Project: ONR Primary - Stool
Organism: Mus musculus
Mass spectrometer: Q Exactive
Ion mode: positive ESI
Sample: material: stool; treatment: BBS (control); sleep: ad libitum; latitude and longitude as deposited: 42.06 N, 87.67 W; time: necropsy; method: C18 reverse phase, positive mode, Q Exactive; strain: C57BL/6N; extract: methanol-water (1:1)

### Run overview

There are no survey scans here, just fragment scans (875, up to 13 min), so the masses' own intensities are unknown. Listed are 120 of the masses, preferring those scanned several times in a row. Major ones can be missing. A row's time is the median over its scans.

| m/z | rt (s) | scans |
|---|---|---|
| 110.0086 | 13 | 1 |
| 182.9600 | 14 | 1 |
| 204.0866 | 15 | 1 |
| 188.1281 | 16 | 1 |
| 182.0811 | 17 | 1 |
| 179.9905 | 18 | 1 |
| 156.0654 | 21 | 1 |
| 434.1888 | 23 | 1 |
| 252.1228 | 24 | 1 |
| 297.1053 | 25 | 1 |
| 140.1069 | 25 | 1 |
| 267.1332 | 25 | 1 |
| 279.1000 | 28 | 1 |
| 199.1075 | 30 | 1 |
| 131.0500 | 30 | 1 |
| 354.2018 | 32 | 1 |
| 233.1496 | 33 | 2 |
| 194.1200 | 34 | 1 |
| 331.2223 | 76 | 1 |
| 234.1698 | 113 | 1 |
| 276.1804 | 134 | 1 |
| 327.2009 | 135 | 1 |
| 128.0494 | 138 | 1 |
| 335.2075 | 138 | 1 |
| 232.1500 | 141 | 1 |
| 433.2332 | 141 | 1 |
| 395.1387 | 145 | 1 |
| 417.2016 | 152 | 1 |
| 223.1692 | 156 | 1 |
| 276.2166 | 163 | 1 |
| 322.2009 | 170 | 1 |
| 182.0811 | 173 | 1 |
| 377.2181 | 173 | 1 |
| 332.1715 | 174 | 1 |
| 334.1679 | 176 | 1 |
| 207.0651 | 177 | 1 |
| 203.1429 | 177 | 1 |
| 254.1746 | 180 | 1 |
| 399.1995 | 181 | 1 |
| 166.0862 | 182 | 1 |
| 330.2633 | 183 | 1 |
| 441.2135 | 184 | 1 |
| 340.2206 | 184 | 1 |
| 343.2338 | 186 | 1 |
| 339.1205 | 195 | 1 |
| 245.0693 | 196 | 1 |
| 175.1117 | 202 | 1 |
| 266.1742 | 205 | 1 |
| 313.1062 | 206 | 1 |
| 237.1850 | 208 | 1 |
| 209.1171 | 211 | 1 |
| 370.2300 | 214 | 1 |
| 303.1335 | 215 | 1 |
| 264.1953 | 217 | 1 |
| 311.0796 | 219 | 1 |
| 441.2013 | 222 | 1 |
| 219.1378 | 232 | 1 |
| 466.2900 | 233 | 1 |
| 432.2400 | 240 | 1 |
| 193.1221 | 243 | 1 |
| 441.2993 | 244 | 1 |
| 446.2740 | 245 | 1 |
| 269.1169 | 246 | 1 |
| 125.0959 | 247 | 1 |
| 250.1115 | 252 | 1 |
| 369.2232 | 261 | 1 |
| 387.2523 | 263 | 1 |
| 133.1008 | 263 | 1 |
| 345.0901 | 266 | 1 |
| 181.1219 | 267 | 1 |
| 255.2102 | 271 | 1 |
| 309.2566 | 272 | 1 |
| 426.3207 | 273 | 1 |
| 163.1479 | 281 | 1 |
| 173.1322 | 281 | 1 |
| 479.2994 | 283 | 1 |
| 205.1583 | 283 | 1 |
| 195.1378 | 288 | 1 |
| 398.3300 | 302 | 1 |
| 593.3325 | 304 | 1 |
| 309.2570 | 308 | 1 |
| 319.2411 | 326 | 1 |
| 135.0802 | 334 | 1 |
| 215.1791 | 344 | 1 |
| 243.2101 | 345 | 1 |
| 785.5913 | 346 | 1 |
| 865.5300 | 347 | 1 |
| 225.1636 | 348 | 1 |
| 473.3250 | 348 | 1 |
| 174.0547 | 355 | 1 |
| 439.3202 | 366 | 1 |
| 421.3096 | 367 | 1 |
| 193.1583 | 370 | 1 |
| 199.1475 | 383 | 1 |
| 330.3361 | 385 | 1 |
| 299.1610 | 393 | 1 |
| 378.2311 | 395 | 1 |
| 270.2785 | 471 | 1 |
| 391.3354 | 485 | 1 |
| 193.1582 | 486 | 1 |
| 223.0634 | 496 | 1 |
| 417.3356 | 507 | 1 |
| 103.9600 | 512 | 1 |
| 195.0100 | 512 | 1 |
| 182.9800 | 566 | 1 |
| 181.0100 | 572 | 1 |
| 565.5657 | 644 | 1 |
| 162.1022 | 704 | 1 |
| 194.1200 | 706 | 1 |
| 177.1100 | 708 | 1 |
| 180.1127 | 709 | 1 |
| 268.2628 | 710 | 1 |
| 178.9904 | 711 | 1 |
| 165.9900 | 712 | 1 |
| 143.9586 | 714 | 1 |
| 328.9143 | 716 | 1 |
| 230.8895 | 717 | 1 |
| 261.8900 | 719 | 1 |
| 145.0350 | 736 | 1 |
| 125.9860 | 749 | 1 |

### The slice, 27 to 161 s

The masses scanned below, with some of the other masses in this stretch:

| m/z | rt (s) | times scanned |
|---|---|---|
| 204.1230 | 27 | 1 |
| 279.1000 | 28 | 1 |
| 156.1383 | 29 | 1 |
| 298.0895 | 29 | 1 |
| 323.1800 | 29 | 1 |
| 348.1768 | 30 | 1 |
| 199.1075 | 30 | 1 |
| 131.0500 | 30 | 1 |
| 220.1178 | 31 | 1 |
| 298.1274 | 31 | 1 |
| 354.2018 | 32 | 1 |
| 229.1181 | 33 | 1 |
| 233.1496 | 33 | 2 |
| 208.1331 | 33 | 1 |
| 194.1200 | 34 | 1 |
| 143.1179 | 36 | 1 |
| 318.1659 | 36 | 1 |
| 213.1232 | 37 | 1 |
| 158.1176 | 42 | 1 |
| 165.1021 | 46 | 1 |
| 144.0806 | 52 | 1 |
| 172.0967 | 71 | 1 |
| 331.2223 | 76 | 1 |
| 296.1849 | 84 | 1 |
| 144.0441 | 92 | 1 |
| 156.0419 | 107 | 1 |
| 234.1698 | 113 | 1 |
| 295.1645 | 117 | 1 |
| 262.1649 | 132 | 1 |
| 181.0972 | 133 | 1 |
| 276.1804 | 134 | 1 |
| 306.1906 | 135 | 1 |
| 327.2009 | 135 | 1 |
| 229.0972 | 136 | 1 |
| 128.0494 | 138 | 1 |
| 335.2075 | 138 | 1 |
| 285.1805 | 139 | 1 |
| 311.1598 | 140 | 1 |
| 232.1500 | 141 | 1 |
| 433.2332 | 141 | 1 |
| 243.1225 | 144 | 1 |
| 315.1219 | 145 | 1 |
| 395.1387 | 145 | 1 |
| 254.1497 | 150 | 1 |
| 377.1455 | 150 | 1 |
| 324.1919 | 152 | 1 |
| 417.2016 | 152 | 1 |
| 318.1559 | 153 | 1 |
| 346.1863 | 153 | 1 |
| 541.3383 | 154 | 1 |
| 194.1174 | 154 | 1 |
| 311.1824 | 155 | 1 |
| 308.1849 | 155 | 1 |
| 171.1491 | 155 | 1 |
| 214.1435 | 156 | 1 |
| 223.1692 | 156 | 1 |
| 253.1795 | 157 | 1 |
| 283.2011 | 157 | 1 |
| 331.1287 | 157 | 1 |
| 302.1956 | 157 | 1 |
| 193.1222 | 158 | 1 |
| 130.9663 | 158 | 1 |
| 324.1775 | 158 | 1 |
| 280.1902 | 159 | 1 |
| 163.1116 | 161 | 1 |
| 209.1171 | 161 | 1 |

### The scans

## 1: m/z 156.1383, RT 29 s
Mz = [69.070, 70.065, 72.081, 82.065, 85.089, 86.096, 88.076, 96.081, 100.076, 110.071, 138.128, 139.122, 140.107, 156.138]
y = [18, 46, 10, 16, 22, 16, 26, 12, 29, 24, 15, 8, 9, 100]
Ion formula C9H18NO+; adduct and structure open.
Fragment ions: 69.070: C5H9+ (C4H9NO lost); 70.065: C4H8N+ (C5H10O lost); 72.081: C4H10N+ (C5H8O lost); 82.065: C5H8N+ (C4H10O lost); 86.096: C5H12N+ (C4H6O lost); 88.076: C4H10NO+ (C5H8 lost); 96.081: C6H10N+ (C3H8O lost); 100.076: C5H10NO+ (C4H8 lost); 138.128: C9H16N+ (H2O lost); 140.107: C8H14NO+ (CH4 lost); 156.138: precursor

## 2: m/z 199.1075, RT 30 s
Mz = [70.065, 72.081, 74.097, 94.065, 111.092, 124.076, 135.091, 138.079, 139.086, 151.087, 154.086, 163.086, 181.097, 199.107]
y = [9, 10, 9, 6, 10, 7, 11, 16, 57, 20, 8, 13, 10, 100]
Ion C9H15N2O3+, likely [M+H]+ of C9H14N2O3; structure open.
Fragment ions: 70.065: C4H8N+; 72.081: C4H10N+; 74.097: C4H12N+; 94.065: C6H8N+; 111.092: C6H11N2+ (C3H4O3 lost); 124.076: C7H10NO+ (C2H5NO2 lost); 135.091: C8H11N2+ (CH2O2 + H2O lost); 138.079: C7H10N2O+•; 139.086: C7H11N2O+ (C2H4O2 lost); 151.087: C8H11N2O+ (CH4O2 lost); 154.086: C8H12NO2+ (CH3NO lost); 163.086: C9H11N2O+ (2 H2O lost); 181.097: C9H13N2O2+ (H2O lost); 199.107: precursor

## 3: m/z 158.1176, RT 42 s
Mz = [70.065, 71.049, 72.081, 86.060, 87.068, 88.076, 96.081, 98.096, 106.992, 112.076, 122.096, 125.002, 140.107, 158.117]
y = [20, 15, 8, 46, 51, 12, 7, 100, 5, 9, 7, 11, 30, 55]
Ion C8H16NO2+, likely [M+H]+ of C8H15NO2; structure open.
Fragment ions: 70.065: C4H8N+ (C4H8O2 lost); 71.049: C4H7O+ (C4H9NO lost); 72.081: C4H10N+ (C4H6O2 lost); 86.060: C4H8NO+ (C4H8O lost); 88.076: C4H10NO+ (C4H6O lost); 96.081: C6H10N+ (C2H6O2 lost); 98.096: C6H12N+ (C2H4O2 lost); 112.076: C6H10NO+ (C2H6O lost); 122.096: C8H12N+ (2 H2O lost); 140.107: C8H14NO+ (H2O lost); 158.117: precursor

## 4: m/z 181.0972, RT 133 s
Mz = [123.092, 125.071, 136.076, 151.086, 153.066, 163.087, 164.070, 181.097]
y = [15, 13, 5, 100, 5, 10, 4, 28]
Ion formula C9H13N2O2+; adduct and structure open.
Fragment ions: 123.092: C7H11N2+ (C2H2O2 lost); 125.071: C6H9N2O+ (C3H4O lost); 136.076: C8H10NO+ (CH3NO lost); 151.086: C8H11N2O+ (CH2O lost); 153.066: C7H9N2O2+ (C2H4 lost); 163.087: C9H11N2O+ (H2O lost); 164.070: C9H10NO2+ (NH3 lost); 181.097: precursor

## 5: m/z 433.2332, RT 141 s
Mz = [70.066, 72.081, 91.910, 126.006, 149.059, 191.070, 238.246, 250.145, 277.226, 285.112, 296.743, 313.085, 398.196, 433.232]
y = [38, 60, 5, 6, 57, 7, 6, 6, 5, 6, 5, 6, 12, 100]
Ion formula C23H33N2O6+; adduct and structure open.
Fragment ions: 70.066: C4H8N+; 72.081: C4H10N+; 149.059: C9H9O2+; 191.070: C11H11O3+; 250.145: C17H18N2+•; 285.112: C17H17O4+; 398.196: C23H28NO5+ (H2O + NH3 lost); 433.232: precursor

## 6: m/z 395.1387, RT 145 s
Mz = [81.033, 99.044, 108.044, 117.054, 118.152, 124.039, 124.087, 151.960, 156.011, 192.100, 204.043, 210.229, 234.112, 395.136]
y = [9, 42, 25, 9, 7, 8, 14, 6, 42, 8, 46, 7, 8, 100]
Ion C17H23N4O5S+, likely [M+H]+ of C17H22N4O5S; structure open. Class: Benzene and substituted derivatives.
Fragment ions: 81.033: C5H5O+; 99.044: C5H7O2+; 108.044: C6H6NO+; 117.054: C5H9O3+; 124.039: C6H6NO2+; 124.087: C6H10N3+; 156.011: C6H6NO2S+; 234.112: C13H16NO3+; 395.136: precursor

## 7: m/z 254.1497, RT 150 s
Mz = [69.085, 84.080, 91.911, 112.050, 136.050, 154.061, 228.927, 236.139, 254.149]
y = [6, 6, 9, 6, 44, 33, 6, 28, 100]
Ion formula probably C12H20N3O3+.
Fragment ions: 84.080: C5H10N+; 112.050: C4H6N3O+; 136.050: C6H6N3O+; 154.061: C6H8N3O2+; 236.139: C12H18N3O2+ (H2O lost); 254.149: precursor

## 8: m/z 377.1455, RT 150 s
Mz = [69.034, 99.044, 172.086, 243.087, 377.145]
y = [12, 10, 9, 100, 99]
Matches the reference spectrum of Riboflavin. Formula C17H20N4O6, ion [M+H]+, structure Cc1cc2nc3c(O)nc(=O)nc-3n(CC(O)C(O)C(O)CO)c2cc1C. Isomers are not excluded. Compound class: Organoheterocyclic compounds > Pteridines and derivatives.
Fragment ions: 69.034: C4H5O+; 99.044: C5H7O2+; 172.086: C10H10N3+; 377.145: precursor

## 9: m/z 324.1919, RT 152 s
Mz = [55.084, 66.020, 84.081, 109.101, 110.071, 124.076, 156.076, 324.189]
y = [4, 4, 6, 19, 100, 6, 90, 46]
Ion formula probably C16H26N3O4+. Another ion of the same compound would help confirm this.
Fragment ions: 84.081: C5H10N+; 109.101: C8H13+; 110.071: C5H8N3+; 124.076: C7H10NO+; 156.076: C6H10N3O2+; 324.189: precursor

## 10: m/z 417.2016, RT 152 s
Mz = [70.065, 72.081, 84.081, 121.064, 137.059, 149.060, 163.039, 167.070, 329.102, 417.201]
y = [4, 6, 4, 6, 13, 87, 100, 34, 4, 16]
Ranked ion formulas (unconfirmed): C22H29N2O6+, score 0.70. The first would be C22H28N2O6 as [M+H]+. If C22H29N2O6+: fragment formulas: 329.102 C18H17O6+, 167.070 C9H11O3+, 163.039 C9H7O3+, 149.060 C9H9O2+, 137.059 C8H9O2+, 121.064 C8H9O+, 84.081 C5H10N+, 72.081 C4H10N+, 70.065 C4H8N+. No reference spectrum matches.

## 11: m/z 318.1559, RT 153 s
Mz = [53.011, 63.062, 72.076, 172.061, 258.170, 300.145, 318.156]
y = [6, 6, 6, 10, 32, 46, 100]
Neutral losses: H2O to 300.145. Ranked ion formulas (unconfirmed): C14H24NO7+, score 0.36. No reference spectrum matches.

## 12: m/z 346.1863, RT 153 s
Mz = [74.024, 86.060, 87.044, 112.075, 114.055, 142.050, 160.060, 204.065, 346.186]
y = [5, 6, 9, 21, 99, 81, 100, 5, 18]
By mass alone: 142.050 C6H8NO3+, 114.055 C5H8NO2+, 87.044 C4H7O2+, 86.060 C4H8NO+. No formula scored well. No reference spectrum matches.

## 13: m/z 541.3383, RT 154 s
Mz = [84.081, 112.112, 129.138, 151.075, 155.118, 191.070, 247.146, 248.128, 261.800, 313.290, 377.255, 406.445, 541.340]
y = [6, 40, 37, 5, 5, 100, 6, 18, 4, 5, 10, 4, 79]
Ion C30H45N4O5+, likely [M+H]+ of C30H44N4O5; structure open.
Fragment ions: 84.081: C5H10N+; 112.112: C7H14N+; 129.138: C7H17N2+; 151.075: C9H11O2+; 155.118: C8H15N2O+; 191.070: C11H11O3+; 248.128: C14H18NO3+; 313.290: C23H37+; 377.255: C20H33N4O3+; 541.340: precursor

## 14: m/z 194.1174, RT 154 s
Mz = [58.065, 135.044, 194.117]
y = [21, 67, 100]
[M]+ of C11H16NO2; a weak lead is (4-carboxyphenyl)methyl-trimethylazanium, C[N+](C)(C)Cc1ccc(C(=O)O)cc1 or something close to it.
Fragment ions: 58.065: C3H8N+; 135.044: C8H7O2+ (C3H9N lost); 194.117: precursor
Possible structures for C11H16NO2 [M]+ (probability): (4-carboxyphenyl)methyl-trimethylazanium, C[N+](C)(C)Cc1ccc(C(=O)O)cc1: 0.50; (3-carboxyphenyl)methyl-trimethylazanium, C[N+](C)(C)Cc1cccc(C(=O)O)c1: 0.06; something else: 0.44

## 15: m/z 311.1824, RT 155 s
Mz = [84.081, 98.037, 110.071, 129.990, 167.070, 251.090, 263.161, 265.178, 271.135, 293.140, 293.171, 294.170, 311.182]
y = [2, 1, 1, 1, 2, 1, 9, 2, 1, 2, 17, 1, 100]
Neutral losses: H2O to 293.171, CH2O2 to 265.178. Ranked ion formulas (unconfirmed): C13H23N6O3+, score 0.84. The first would be C13H22N6O3 as [M+H]+. If C13H23N6O3+: fragments: 293.171 C13H21N6O2+, 265.178 C12H21N6O+, 263.161 C12H19N6O+, 167.070 C9H11O3+, 110.071 C5H8N3+, 84.081 C5H10N+. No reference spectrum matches.

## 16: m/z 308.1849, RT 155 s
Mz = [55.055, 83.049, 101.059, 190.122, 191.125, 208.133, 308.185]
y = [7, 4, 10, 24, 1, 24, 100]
Ion formula probably C17H26NO4+.
Fragment ions: 55.055: C4H7+; 83.049: C5H7O+; 101.059: C5H9O2+; 190.122: C12H16NO+; 208.133: C12H18NO2+; 308.185: precursor

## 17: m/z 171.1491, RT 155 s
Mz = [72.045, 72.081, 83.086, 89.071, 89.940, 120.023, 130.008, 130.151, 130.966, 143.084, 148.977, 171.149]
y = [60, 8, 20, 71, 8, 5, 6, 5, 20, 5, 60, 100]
Tentatively 3-Cyclohexyl-1,1-dimethylurea, CN(C)C(=O)NC1CCCCC1 (C9H18N2O, [M+H]+).
Fragment ions: 72.045: C3H6NO+ (C6H13N lost); 72.081: C4H10N+ (C5H9NO lost); 83.086: C6H11+ (C3H8N2O lost); 89.071: C3H9N2O+ (C6H10 lost); 171.149: precursor
Possible structures for C9H18N2O [M+H]+ (probability): 3-Cyclohexyl-1,1-dimethylurea, CN(C)C(=O)NC1CCCCC1: 0.58; something else: 0.42

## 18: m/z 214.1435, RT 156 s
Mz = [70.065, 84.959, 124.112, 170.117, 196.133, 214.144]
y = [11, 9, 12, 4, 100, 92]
Ion formula C11H20NO3+; adduct and structure open.
Fragment ions: 70.065: C4H8N+; 124.112: C8H14N+ (C3H6O3 lost); 170.117: C9H16NO2+ (C2H4O lost); 196.133: C11H18NO2+ (H2O lost); 214.144: precursor

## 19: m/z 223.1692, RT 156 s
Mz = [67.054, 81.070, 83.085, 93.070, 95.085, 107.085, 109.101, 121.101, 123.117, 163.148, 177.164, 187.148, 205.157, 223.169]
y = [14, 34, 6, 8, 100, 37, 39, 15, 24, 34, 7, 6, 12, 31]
Ion formula C14H23O2+; adduct and structure open.
Fragment ions: 67.054: C5H7+; 81.070: C6H9+; 83.085: C6H11+; 93.070: C7H9+; 95.085: C7H11+; 107.085: C8H11+; 109.101: C8H13+; 121.101: C9H13+; 123.117: C9H15+; 163.148: C12H19+ (C2H4O2 lost); 177.164: C13H21+ (CH2O2 lost); 187.148: C14H19+ (2 H2O lost); 205.157: C14H21O+ (H2O lost); 223.169: precursor

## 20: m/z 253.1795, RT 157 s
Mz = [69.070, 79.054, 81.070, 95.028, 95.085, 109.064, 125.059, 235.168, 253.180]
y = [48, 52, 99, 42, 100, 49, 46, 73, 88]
Ion C15H25O3+, likely [M+H]+ of C15H24O3; structure open.
Fragment ions: 69.070: C5H9+; 79.054: C6H7+; 81.070: C6H9+; 95.085: C7H11+; 109.064: C7H9O+; 125.059: C7H9O2+; 235.168: C15H23O2+ (H2O lost); 253.180: precursor
Possible structures for C15H24O3 [M+H]+ (probability): Sydonol, CC(C)CCCC(C)(O)c1ccc(CO)cc1O: 0.27; C=CCCCCCCCC=C1C(=O)OC(C)C1O (in silico): 0.03; something else: 0.70

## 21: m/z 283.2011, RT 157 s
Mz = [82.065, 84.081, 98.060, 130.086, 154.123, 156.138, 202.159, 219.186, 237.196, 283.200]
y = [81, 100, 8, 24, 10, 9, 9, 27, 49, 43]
Ion formula C15H27N2O3+; adduct and structure open. Class: Carboxylic acids and derivatives.
Fragment ions: 82.065: C5H8N+; 84.081: C5H10N+; 98.060: C5H8NO+; 130.086: C6H12NO2+; 154.123: C9H16NO+; 156.138: C9H18NO+; 202.159: C14H20N+; 219.186: C14H23N2+ (CH2O2 + H2O lost); 237.196: C14H25N2O+ (CH2O2 lost); 283.200: precursor

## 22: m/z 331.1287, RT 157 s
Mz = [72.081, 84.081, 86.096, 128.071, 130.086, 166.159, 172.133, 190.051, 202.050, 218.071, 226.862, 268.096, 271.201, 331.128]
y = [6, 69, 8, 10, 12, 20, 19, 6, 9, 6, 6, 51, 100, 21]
Ion formula probably C17H19N2O5+. Another ion of the same compound would help confirm this.

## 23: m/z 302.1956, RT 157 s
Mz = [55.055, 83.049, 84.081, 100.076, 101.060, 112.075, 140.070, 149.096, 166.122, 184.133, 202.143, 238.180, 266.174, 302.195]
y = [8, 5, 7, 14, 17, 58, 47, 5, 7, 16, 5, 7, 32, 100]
Ion C15H28NO5+, likely [M+H]+ of C15H27NO5; structure open.
Fragment ions: 55.055: C4H7+; 83.049: C5H7O+; 84.081: C5H10N+; 100.076: C5H10NO+; 101.060: C5H9O2+; 112.075: C6H10NO+; 140.070: C7H10NO2+; 149.096: C10H13O+; 166.122: C10H16NO+; 184.133: C10H18NO2+; 202.143: C10H20NO3+; 238.180: C14H24NO2+ (CH2O2 + H2O lost); 266.174: C15H24NO3+ (2 H2O lost); 302.195: precursor

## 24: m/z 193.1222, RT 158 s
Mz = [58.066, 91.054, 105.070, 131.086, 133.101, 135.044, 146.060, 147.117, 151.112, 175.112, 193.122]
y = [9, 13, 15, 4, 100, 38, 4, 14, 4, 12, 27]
Ion formula C12H17O2+; adduct and structure open.
Fragment ions: 91.054: C7H7+; 105.070: C8H9+ (C4H8O2 lost); 131.086: C10H11+ (C2H6O2 lost); 133.101: C10H13+ (C2H4O2 lost); 135.044: C8H7O2+ (C4H10 lost); 147.117: C11H15+ (CH2O2 lost); 151.112: C10H15O+ (C2H2O lost); 175.112: C12H15O+ (H2O lost); 193.122: precursor

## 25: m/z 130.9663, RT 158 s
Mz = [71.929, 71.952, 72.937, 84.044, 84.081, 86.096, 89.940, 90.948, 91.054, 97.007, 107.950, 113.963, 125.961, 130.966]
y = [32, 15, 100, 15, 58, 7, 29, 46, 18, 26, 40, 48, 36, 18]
Reads as inorganic or metal-containing ion.

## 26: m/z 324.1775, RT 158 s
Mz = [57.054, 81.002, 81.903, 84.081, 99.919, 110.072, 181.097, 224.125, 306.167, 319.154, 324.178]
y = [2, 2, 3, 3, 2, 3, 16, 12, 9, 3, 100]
Appears at about the same time as scan 23, and the two masses fit one molecule, C15H27NO5, as [M+H]+ there and [M+Na]+ here. That would make the ion C15H27NNaO5+.

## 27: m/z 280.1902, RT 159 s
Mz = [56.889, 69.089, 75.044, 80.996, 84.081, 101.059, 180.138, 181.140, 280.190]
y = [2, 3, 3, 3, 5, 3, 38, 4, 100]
Ion formula C16H26NO3+; adduct and structure open.
Fragment ions: 75.044: C3H7O2+; 80.996: C4HO2+; 84.081: C5H10N+; 101.059: C5H9O2+; 180.138: C11H18NO+; 280.190: precursor

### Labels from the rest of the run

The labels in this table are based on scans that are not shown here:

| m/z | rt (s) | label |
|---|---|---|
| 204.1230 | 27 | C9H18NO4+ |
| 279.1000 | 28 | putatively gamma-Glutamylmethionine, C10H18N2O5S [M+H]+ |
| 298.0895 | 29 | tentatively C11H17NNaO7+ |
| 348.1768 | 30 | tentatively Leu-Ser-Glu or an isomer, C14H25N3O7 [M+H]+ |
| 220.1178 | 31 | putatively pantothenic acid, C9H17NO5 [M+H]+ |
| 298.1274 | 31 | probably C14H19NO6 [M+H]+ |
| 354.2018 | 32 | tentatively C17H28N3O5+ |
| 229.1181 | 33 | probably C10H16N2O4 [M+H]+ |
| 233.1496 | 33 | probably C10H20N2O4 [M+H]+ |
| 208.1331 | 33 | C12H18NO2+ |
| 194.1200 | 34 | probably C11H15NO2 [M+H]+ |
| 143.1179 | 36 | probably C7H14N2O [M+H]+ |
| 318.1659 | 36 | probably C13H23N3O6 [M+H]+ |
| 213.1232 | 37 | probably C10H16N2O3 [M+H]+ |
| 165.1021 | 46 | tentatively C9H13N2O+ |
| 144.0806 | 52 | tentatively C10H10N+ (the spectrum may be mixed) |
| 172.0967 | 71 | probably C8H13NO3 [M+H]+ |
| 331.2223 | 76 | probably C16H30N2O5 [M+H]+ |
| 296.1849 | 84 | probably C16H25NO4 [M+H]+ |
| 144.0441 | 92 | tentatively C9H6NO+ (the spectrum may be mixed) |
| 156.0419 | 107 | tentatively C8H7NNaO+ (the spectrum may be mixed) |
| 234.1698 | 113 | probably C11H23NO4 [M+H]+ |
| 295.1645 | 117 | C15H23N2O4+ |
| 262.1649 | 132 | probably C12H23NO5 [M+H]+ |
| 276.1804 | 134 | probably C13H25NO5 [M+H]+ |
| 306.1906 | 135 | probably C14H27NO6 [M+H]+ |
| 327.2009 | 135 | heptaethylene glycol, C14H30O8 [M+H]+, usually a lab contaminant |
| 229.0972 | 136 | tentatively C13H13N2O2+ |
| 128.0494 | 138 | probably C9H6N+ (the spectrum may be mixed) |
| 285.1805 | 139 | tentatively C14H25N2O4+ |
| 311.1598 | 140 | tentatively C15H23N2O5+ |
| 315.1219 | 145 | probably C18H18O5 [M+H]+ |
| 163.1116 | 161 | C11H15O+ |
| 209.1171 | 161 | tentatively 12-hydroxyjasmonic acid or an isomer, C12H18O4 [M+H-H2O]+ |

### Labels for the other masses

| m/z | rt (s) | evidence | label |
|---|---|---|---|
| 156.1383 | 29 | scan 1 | C9H18NO+ |
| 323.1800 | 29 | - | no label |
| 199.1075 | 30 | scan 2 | probably C9H14N2O3 [M+H]+ |
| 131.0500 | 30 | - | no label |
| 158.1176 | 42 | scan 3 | probably C8H15NO2 [M+H]+ |
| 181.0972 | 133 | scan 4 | C9H13N2O2+ |
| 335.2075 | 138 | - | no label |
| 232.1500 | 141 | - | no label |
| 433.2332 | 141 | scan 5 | C23H33N2O6+ |
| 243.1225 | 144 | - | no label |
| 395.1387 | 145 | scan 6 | probably C17H22N4O5S [M+H]+ |
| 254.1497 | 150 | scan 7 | tentatively C12H20N3O3+ |
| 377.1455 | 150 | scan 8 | putatively Riboflavin, C17H20N4O6 [M+H]+ |
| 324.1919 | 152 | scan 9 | tentatively C16H26N3O4+ |
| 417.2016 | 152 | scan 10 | no label |
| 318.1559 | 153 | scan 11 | no label |
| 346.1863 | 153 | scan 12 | no label |
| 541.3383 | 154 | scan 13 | probably C30H44N4O5 [M+H]+ |
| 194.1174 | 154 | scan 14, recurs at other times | tentatively (4-carboxyphenyl)methyl-trimethylazanium or an isomer, C11H16NO2 [M]+, usually a lab contaminant (perhaps background, or a peak's tail) |
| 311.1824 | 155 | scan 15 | no label |
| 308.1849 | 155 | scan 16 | tentatively C17H26NO4+ |
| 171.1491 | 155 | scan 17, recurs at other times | tentatively 3-Cyclohexyl-1,1-dimethylurea, C9H18N2O [M+H]+ (perhaps background, or a peak's tail) |
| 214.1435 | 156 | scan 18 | C11H20NO3+ |
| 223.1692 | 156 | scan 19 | C14H23O2+ |
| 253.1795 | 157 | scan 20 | probably C15H24O3 [M+H]+ |
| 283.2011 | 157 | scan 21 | C15H27N2O3+ |
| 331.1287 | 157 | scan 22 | tentatively C17H19N2O5+ |
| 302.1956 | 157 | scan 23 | probably C15H27NO5 [M+H]+ |
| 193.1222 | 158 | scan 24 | C12H17O2+ |
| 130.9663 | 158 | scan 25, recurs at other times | probably an inorganic or metal-containing ion (perhaps background, or a peak's tail) |
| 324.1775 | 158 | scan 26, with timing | probably [M+Na]+ of the molecule that gives 302.1956 (C15H27NO5) |
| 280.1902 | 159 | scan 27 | C16H26NO3+ |

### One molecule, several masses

- At 157 s, 2 masses probably come from one molecule, C15H27NO5: 302.1956 [M+H]+ and 324.1775 [M+Na]+.